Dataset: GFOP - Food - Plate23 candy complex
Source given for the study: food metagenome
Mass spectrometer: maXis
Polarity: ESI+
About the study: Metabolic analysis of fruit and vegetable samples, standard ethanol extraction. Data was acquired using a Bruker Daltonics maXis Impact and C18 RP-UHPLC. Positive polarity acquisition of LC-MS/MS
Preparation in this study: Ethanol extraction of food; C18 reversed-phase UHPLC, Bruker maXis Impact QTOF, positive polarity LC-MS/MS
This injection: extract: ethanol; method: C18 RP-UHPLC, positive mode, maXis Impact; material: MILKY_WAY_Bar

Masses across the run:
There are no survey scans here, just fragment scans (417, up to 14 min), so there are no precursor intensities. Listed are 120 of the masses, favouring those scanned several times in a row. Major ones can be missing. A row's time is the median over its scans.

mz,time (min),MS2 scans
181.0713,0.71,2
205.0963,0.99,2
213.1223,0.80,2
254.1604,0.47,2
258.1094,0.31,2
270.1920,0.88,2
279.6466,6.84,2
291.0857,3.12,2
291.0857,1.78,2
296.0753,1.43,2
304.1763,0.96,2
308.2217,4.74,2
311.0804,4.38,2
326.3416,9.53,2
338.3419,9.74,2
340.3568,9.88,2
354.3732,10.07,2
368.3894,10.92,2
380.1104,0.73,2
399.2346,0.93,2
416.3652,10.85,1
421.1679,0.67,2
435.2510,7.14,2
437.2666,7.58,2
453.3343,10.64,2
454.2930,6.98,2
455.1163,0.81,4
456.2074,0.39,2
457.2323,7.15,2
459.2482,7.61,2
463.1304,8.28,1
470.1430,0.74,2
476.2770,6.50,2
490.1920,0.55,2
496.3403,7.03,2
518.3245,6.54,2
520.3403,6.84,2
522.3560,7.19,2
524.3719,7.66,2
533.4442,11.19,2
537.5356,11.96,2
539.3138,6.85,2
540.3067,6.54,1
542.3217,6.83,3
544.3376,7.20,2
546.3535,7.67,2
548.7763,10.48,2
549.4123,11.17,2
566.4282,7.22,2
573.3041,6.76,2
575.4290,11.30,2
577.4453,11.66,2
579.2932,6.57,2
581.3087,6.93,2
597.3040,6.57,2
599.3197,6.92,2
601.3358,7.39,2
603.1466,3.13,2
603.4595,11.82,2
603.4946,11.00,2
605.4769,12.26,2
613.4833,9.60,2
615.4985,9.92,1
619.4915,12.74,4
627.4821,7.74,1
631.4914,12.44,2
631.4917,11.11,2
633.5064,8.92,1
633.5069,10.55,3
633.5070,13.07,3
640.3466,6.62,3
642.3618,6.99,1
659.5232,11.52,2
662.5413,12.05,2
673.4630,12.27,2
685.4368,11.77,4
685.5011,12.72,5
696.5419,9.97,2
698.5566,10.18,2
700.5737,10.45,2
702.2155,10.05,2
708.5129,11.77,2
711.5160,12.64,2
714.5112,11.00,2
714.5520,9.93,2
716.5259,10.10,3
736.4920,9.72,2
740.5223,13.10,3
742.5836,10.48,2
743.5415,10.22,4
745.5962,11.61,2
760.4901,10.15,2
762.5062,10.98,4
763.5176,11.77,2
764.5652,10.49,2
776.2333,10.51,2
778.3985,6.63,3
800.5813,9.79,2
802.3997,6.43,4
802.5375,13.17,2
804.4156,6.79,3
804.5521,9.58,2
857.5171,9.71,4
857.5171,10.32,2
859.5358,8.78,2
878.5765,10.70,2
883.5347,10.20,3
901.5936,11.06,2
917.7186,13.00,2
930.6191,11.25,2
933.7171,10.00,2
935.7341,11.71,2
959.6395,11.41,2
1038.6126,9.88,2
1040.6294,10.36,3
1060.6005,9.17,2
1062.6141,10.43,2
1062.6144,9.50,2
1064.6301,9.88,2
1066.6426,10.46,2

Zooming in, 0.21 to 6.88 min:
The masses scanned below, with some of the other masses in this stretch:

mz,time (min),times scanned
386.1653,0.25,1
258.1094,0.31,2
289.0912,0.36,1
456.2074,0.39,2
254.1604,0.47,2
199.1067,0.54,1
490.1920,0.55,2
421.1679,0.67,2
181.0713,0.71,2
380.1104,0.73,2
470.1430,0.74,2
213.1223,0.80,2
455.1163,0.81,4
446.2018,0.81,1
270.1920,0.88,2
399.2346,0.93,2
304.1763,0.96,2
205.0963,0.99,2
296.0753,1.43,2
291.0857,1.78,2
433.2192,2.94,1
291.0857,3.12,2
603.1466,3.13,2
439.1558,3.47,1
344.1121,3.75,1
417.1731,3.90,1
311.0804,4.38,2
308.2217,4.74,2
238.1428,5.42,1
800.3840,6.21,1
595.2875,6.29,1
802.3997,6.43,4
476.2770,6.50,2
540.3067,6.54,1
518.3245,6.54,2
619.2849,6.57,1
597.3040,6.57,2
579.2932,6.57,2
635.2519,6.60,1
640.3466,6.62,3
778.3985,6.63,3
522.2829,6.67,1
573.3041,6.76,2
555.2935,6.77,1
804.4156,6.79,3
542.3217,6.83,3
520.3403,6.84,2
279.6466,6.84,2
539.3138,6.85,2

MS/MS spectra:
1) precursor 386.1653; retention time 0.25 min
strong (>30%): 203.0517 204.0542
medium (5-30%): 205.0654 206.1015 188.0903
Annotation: Mass differences fit C6H12O6 to 206.1015.

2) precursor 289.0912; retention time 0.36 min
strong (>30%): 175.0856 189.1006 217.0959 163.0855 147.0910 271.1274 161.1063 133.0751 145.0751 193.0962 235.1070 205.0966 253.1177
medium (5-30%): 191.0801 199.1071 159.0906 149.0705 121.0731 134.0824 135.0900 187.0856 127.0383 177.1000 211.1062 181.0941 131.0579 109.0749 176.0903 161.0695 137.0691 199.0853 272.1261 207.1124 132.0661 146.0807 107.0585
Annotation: Ion formula probably C12H17O8+. A better scan would help confirm this. Some main peaks are unassigned, so the spectrum may be mixed.

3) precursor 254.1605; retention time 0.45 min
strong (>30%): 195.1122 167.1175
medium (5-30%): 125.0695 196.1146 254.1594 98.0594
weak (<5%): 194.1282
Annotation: Tentatively Verpacamide A, NC(N)=NCCCC1NC(=O)C2CCCN2C1=O or a related isomer (C11H19N5O2, [M+H]+). Likely class: Carboxylic acids and derivatives.
Annotated peaks:
  254.1594 C11H20N5O2+ (precursor)
  195.1122 C10H15N2O2+ (loss of CH5N3)
  194.1282 C10H16N3O+ (loss of CH4N2O)
  167.1175 C9H15N2O+ (loss of C2H5N3O)
  125.0695 C6H9N2O+ (loss of C5H11N3O)
  98.0594 C5H8NO+ (loss of C6H12N4O)

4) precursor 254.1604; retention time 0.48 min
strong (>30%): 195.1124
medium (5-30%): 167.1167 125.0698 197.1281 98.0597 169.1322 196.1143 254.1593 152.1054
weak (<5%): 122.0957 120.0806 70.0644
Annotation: Tentatively Verpacamide A, NC(N)=NCCCC1NC(=O)C2CCCN2C1=O or a related isomer (C11H19N5O2, [M+H]+). Likely class: Carboxylic acids and derivatives.
Annotated peaks:
  254.1593 C11H20N5O2+ (precursor)
  197.1281 C10H17N2O2+ (loss of CH3N3)
  195.1124 C10H15N2O2+ (loss of CH5N3)
  169.1322 C9H17N2O+ (loss of C2H3N3O)
  167.1167 C9H15N2O+ (loss of C2H5N3O)
  152.1054 C9H14NO+ (loss of C2H6N4O)
  125.0698 C6H9N2O+ (loss of C5H11N3O)
  122.0957 C8H12N+ (loss of C3H8N4O2)
  120.0806 C8H10N+ (loss of C3H10N4O2)
  98.0597 C5H8NO+ (loss of C6H12N4O)
  70.0644 C4H8N+ (loss of C7H12N4O2)

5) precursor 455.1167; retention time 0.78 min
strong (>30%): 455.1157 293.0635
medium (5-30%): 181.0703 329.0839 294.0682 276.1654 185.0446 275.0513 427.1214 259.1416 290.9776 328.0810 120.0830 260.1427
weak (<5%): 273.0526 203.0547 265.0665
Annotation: Ion C18H24NaO12+, likely [M+Na]+ of C18H24O12; structure open. A better scan would help confirm this.
Annotated peaks:
  455.1157 C18H24NaO12+ (precursor)
  293.0635 C14H13O7+
  275.0513 C12H12NaO6+ (loss of C6H12O6)
  203.0547 C8H11O6+
  181.0703 C6H13O6+
Ranked candidates for C18H24O12 [M+Na]+:
  Griselinoside, COC(=O)C1=COC(OC2OC(CO)C(O)C(O)C2O)C2C(C(=O)OC)CC(=O)C12: 0.17
  Asperulosidic acid, CC(=O)OCC1=CC(O)C2C(C(=O)O)=COC(OC3OC(CO)C(O)C(O)C3O)C12: 0.05
  none of these: 0.78

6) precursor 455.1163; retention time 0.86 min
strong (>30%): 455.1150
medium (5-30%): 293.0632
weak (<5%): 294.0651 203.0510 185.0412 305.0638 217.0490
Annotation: Ion C18H24NaO12+, likely [M+Na]+ of C18H24O12; structure open.
Annotated peaks:
  455.1150 C18H24NaO12+ (precursor)
  305.0638 C15H13O7+
  293.0632 C14H13O7+
  217.0490 C12H9O4+
  203.0510 C6H12NaO6+
  185.0412 C6H10NaO5+
Ranked candidates for C18H24O12 [M+Na]+:
  Griselinoside, COC(=O)C1=COC(OC2OC(CO)C(O)C(O)C2O)C2C(C(=O)OC)CC(=O)C12: 0.21
  Asperulosidic acid, CC(=O)OCC1=CC(O)C2C(C(=O)O)=COC(OC3OC(CO)C(O)C(O)C3O)C12: 0.06
  none of these: 0.73

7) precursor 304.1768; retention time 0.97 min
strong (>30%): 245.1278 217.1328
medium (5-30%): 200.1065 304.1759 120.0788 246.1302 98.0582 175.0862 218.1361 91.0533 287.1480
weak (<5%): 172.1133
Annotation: [M+H]+ of C15H21N5O2; probably N=C(N)NCCCC1NC(=O)C(Cc2ccccc2)NC1=O or a near isomer. Likely class: Carboxylic acids and derivatives.
Annotated peaks:
  304.1759 C15H22N5O2+ (precursor)
  287.1480 C15H19N4O2+ (loss of NH3)
  245.1278 C14H17N2O2+ (loss of CH5N3)
  217.1328 C13H17N2O+ (loss of C2H5N3O)
  200.1065 C13H14NO+ (loss of C2H8N4O)
  175.0862 C10H11N2O+ (loss of C5H11N3O)
  120.0788 C8H10N+ (loss of C7H12N4O2)
  98.0582 C5H8NO+
  91.0533 C7H7+

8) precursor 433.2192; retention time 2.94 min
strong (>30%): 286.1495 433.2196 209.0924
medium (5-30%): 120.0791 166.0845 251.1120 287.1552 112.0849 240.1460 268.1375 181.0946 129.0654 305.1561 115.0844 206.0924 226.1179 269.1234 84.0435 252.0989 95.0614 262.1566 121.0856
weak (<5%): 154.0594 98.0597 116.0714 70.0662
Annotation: By mass alone: 121.0856 C5H13O3+, 115.0844 C5H11N2O+, 84.0435 C4H6NO+.

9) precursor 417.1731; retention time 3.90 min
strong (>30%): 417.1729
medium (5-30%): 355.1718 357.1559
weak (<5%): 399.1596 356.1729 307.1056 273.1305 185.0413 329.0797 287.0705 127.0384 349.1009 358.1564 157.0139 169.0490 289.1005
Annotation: Tentatively CCCC(C)OC1OC(COC(=O)CC(C)(O)CC(=O)O)C(O)C(O)C1O or a related isomer (C17H30O10, [M+Na]+). Likely class: Saccharolipids.
Annotated peaks:
  417.1729 C17H30NaO10+ (precursor)
  399.1596 C17H28NaO9+ (loss of H2O)
  355.1718 C16H28NaO7+ (loss of CH2O3)
  329.0797 C12H18NaO9+ (loss of C5H12O)
  287.0705 C10H16NaO8+ (loss of C7H14O2)
  185.0413 C6H10NaO5+
  169.0490 C8H9O4+
  127.0384 C6H7O3+

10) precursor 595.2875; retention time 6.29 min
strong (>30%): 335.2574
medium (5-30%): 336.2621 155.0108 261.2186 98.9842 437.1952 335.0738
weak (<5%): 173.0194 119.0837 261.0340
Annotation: Probably LPI 18:3, C27H47O12P, as [M+H]+.
Annotated peaks:
  335.2574 C21H35O3+
  261.2186 C18H29O+
  261.0340 C6H14O9P+
  173.0194 C3H10O6P+
  119.0837 C9H11+
  98.9842 H4O4P+

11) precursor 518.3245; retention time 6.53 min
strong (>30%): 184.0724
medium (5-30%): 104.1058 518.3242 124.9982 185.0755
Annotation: Fragments are those of a lysophosphatidylcholine. Mass fits LPC 18:3, C26H48NO7P, as [M+H]+.
Annotated peaks:
  518.3242 C26H49NO7P+ (precursor)
  184.0724 C5H15NO4P+
  124.9982 C2H6O4P+
  104.1058 C5H14NO+

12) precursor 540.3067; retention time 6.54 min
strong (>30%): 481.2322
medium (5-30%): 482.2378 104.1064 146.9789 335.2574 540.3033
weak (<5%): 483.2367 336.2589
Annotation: Elutes with scan 11, and the two masses fit one molecule, C26H48NO7P, as [M+H]+ there and [M+Na]+ here. That would make the ion C26H48NNaO7P+.
Annotated peaks:
  540.3033 C26H48NNaO7P+ (precursor)
  481.2322 C23H39NaO7P+ (loss of C3H9N)
  104.1064 C5H14NO+

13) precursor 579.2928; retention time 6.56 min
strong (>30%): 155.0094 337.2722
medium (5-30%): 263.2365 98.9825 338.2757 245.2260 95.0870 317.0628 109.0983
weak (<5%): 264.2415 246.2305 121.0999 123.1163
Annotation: Ion formula probably C27H48O11P+.
Annotated peaks:
  337.2722 C21H37O3+
  263.2365 C18H31O+
  245.2260 C18H29+
  155.0094 C3H8O5P+
  123.1163 C9H15+
  121.0999 C9H13+
  98.9825 H4O4P+

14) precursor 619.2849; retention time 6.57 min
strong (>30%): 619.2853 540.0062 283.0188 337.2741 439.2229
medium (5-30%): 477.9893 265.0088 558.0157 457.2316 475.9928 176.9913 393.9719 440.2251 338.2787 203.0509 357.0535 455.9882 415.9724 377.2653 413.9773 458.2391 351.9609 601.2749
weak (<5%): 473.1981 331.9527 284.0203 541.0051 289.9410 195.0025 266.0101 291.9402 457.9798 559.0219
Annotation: Composition C27H49NaO12P+; not identified further.

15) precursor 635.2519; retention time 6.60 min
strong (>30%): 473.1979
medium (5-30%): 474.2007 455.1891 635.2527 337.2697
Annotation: Mass differences fit C6H10O5 to 473.1979.

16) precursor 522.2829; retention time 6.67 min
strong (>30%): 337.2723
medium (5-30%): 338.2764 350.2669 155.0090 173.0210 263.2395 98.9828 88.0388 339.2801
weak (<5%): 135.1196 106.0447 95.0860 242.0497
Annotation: Probably LPS 18:2, C24H44NO9P, as [M+H]+.
Annotated peaks:
  350.2669 C21H36NO3+ (loss of C3H9O6P)
  337.2723 C21H37O3+ (loss of C3H8NO6P)
  155.0090 C3H8O5P+
  98.9828 H4O4P+
  95.0860 C7H11+
  88.0388 C3H6NO2+

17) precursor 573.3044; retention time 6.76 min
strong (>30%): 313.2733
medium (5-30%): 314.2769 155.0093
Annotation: Probably LPI 16:0, C25H49O12P, as [M+H]+.
Annotated peaks:
  313.2733 C19H37O3+
  155.0093 C3H8O5P+

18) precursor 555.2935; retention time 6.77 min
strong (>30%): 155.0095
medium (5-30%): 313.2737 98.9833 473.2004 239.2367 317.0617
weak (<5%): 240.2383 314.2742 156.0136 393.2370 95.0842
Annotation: Probably LPI 16:0, C25H49O12P, as [M+H-H2O]+.
Annotated peaks:
  393.2370 C19H38O6P+ (loss of C6H10O5)
  317.0617 C9H18O10P+
  239.2367 C16H31O+
  155.0095 C3H8O5P+
  98.9833 H4O4P+
  95.0842 C7H11+

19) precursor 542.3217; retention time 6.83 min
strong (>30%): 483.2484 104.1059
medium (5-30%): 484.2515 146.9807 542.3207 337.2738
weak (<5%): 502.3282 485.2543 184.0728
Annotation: Composition C26H50NNaO7P+; not identified further.

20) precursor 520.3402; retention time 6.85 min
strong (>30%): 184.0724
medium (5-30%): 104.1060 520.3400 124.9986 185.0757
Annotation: Lipid: LPC 18:2 (C26H50NO7P, [M+H]+). Double-bond position and branching are not determined.
Annotated peaks:
  520.3400 C26H51NO7P+ (precursor)
  184.0724 C5H15NO4P+
  124.9986 C2H6O4P+
  104.1060 C5H14NO+

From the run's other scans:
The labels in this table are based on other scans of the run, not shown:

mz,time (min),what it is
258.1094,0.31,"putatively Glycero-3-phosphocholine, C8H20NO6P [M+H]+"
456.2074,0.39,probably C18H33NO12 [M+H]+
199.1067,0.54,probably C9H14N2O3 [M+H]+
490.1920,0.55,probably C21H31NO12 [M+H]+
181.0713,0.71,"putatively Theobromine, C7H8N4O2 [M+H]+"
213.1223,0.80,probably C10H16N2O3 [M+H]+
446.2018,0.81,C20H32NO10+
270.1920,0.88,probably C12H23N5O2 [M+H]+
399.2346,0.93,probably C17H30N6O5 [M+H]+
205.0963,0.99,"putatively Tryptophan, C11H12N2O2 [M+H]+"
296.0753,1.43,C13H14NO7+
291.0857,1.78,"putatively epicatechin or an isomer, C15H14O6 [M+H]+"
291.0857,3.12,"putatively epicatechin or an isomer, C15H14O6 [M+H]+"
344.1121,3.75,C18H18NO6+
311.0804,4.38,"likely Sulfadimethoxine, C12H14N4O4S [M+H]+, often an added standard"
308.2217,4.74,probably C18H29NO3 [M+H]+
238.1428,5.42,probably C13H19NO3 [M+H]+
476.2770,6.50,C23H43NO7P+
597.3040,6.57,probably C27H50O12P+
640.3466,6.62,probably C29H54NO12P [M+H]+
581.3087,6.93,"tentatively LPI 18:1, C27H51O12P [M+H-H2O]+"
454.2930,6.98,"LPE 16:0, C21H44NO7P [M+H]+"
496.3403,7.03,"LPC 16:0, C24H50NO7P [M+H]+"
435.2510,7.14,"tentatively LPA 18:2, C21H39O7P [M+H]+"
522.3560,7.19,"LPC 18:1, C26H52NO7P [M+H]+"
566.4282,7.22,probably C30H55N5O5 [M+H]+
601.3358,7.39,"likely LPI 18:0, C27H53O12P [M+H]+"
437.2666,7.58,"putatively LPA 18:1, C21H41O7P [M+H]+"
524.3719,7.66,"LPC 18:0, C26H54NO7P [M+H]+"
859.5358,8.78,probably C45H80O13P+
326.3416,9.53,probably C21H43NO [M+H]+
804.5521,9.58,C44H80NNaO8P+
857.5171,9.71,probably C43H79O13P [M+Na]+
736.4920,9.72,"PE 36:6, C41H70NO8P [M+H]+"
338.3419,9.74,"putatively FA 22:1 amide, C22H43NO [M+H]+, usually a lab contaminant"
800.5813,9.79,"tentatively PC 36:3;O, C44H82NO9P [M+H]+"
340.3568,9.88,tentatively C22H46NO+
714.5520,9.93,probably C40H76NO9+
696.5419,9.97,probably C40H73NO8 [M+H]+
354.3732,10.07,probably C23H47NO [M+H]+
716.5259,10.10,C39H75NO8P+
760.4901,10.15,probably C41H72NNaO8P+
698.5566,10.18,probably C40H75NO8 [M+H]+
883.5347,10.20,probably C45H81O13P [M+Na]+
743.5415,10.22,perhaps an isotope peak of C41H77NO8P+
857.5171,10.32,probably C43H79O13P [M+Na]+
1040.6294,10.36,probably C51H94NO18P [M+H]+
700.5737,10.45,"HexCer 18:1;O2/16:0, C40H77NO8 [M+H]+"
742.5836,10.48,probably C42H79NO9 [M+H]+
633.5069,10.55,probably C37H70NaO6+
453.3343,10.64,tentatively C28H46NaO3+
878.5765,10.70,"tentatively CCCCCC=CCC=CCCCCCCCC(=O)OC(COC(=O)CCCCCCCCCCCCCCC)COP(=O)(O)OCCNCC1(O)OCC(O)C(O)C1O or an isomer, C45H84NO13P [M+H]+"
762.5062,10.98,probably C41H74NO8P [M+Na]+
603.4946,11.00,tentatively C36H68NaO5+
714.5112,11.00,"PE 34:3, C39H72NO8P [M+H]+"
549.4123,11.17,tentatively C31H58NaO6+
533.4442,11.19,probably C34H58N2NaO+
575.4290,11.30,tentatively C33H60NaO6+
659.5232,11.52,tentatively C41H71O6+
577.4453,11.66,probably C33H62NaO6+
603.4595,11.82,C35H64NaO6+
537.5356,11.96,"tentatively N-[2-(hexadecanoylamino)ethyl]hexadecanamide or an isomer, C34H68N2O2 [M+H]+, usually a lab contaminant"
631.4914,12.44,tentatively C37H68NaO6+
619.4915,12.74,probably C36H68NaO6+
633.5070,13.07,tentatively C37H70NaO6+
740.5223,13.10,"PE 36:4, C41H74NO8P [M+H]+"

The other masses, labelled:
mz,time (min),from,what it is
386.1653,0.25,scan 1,unlabelled
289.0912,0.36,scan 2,tentatively C12H17O8+ (the spectrum may be mixed)
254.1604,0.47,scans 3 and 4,"tentatively Verpacamide A or an isomer, C11H19N5O2 [M+H]+"
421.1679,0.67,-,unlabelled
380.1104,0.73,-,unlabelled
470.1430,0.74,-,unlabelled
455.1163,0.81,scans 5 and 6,probably C18H24O12 [M+Na]+
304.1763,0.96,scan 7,"likely N=C(N)NCCCC1NC(=O)C(Cc2ccccc2)NC1=O or an isomer, C15H21N5O2 [M+H]+"
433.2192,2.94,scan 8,unlabelled
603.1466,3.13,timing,probably [2M+Na]+ of the molecule that gives 291.0857 (putatively epicatechin or an isomer)
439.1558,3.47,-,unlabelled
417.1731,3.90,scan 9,"tentatively CCCC(C)OC1OC(COC(=O)CC(C)(O)CC(=O)O)C(O)C(O)C1O or an isomer, C17H30O10 [M+Na]+"
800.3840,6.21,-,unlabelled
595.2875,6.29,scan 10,"likely LPI 18:3, C27H47O12P [M+H]+"
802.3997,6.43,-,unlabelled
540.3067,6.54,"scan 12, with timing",probably [M+Na]+ of the molecule that gives 518.3245 (LPC 18:3)
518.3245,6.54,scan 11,"LPC 18:3, C26H48NO7P [M+H]+"
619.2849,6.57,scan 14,probably C27H49NaO12P+
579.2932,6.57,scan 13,tentatively C27H48O11P+
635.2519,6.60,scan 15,unlabelled
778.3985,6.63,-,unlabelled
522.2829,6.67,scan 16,"likely LPS 18:2, C24H44NO9P [M+H]+"
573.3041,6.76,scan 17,"likely LPI 16:0, C25H49O12P [M+H]+"
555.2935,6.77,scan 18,"likely LPI 16:0, C25H49O12P [M+H-H2O]+"
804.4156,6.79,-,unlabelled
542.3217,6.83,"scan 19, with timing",probably [M+Na]+ of the molecule that gives 520.3403 (LPC 18:2)
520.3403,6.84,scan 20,"LPC 18:2, C26H50NO7P [M+H]+"
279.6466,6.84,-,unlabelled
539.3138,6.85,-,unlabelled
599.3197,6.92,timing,probably [M+H]+ of the molecule that gives 581.3087 (tentatively LPI 18:1)
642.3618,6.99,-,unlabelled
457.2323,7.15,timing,probably [M+Na]+ of the molecule that gives 435.2510 (tentatively LPA 18:2)
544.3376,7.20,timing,probably [M+Na]+ of the molecule that gives 522.3560 (LPC 18:1)
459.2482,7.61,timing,probably [M+Na]+ of the molecule that gives 437.2666 (putatively LPA 18:1)
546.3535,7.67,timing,probably [M+Na]+ of the molecule that gives 524.3719 (LPC 18:0)
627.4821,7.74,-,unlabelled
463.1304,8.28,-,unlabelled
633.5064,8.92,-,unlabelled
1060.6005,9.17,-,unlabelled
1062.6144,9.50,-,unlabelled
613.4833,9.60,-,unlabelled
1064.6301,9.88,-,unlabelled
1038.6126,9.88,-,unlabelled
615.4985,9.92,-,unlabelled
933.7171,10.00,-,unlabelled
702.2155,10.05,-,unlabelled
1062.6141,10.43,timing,probably [M+Na]+ of the molecule that gives 1040.6294 (C51H94NO18P)
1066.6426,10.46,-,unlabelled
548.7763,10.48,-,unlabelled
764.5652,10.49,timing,probably [M+Na]+ of the molecule that gives 742.5836 (C42H79NO9)
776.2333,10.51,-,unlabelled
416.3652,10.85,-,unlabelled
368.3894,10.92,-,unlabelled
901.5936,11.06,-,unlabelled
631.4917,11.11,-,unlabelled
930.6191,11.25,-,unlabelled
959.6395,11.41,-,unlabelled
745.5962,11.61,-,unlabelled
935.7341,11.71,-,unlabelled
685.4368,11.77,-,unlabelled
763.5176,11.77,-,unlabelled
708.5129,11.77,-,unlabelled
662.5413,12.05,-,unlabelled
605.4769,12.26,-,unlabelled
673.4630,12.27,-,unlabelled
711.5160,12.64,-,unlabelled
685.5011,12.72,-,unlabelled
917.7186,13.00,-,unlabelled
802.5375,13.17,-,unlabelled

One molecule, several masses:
- At 3.12 min, 2 masses probably come from one molecule, putatively epicatechin or an isomer (C15H14O6): 291.0857 [M+H]+ and 603.1466 [2M+Na]+.
- At 6.54 min, 2 masses probably come from one molecule, LPC 18:3 (C26H48NO7P): 518.3245 [M+H]+ and 540.3067 [M+Na]+.
- At 6.84 min, 2 masses probably come from one molecule, LPC 18:2 (C26H50NO7P): 520.3403 [M+H]+ and 542.3217 [M+Na]+.
- At 6.93 min, 2 masses probably come from one molecule, tentatively LPI 18:1 (C27H51O12P): 581.3087 [M+H-H2O]+ and 599.3197 [M+H]+.
- At 7.14 min, 2 masses probably come from one molecule, tentatively LPA 18:2 (C21H39O7P): 435.2510 [M+H]+ and 457.2323 [M+Na]+.
- At 7.19 min, 2 masses probably come from one molecule, LPC 18:1 (C26H52NO7P): 522.3560 [M+H]+ and 544.3376 [M+Na]+.
- At 7.58 min, 2 masses probably come from one molecule, putatively LPA 18:1 (C21H41O7P): 437.2666 [M+H]+ and 459.2482 [M+Na]+.
- At 7.66 min, 2 masses probably come from one molecule, LPC 18:0 (C26H54NO7P): 524.3719 [M+H]+ and 546.3535 [M+Na]+.
- At 10.36 min, 2 masses probably come from one molecule, C51H94NO18P: 1040.6294 [M+H]+ and 1062.6141 [M+Na]+.
- At 10.48 min, 2 masses probably come from one molecule, C42H79NO9: 742.5836 [M+H]+ and 764.5652 [M+Na]+.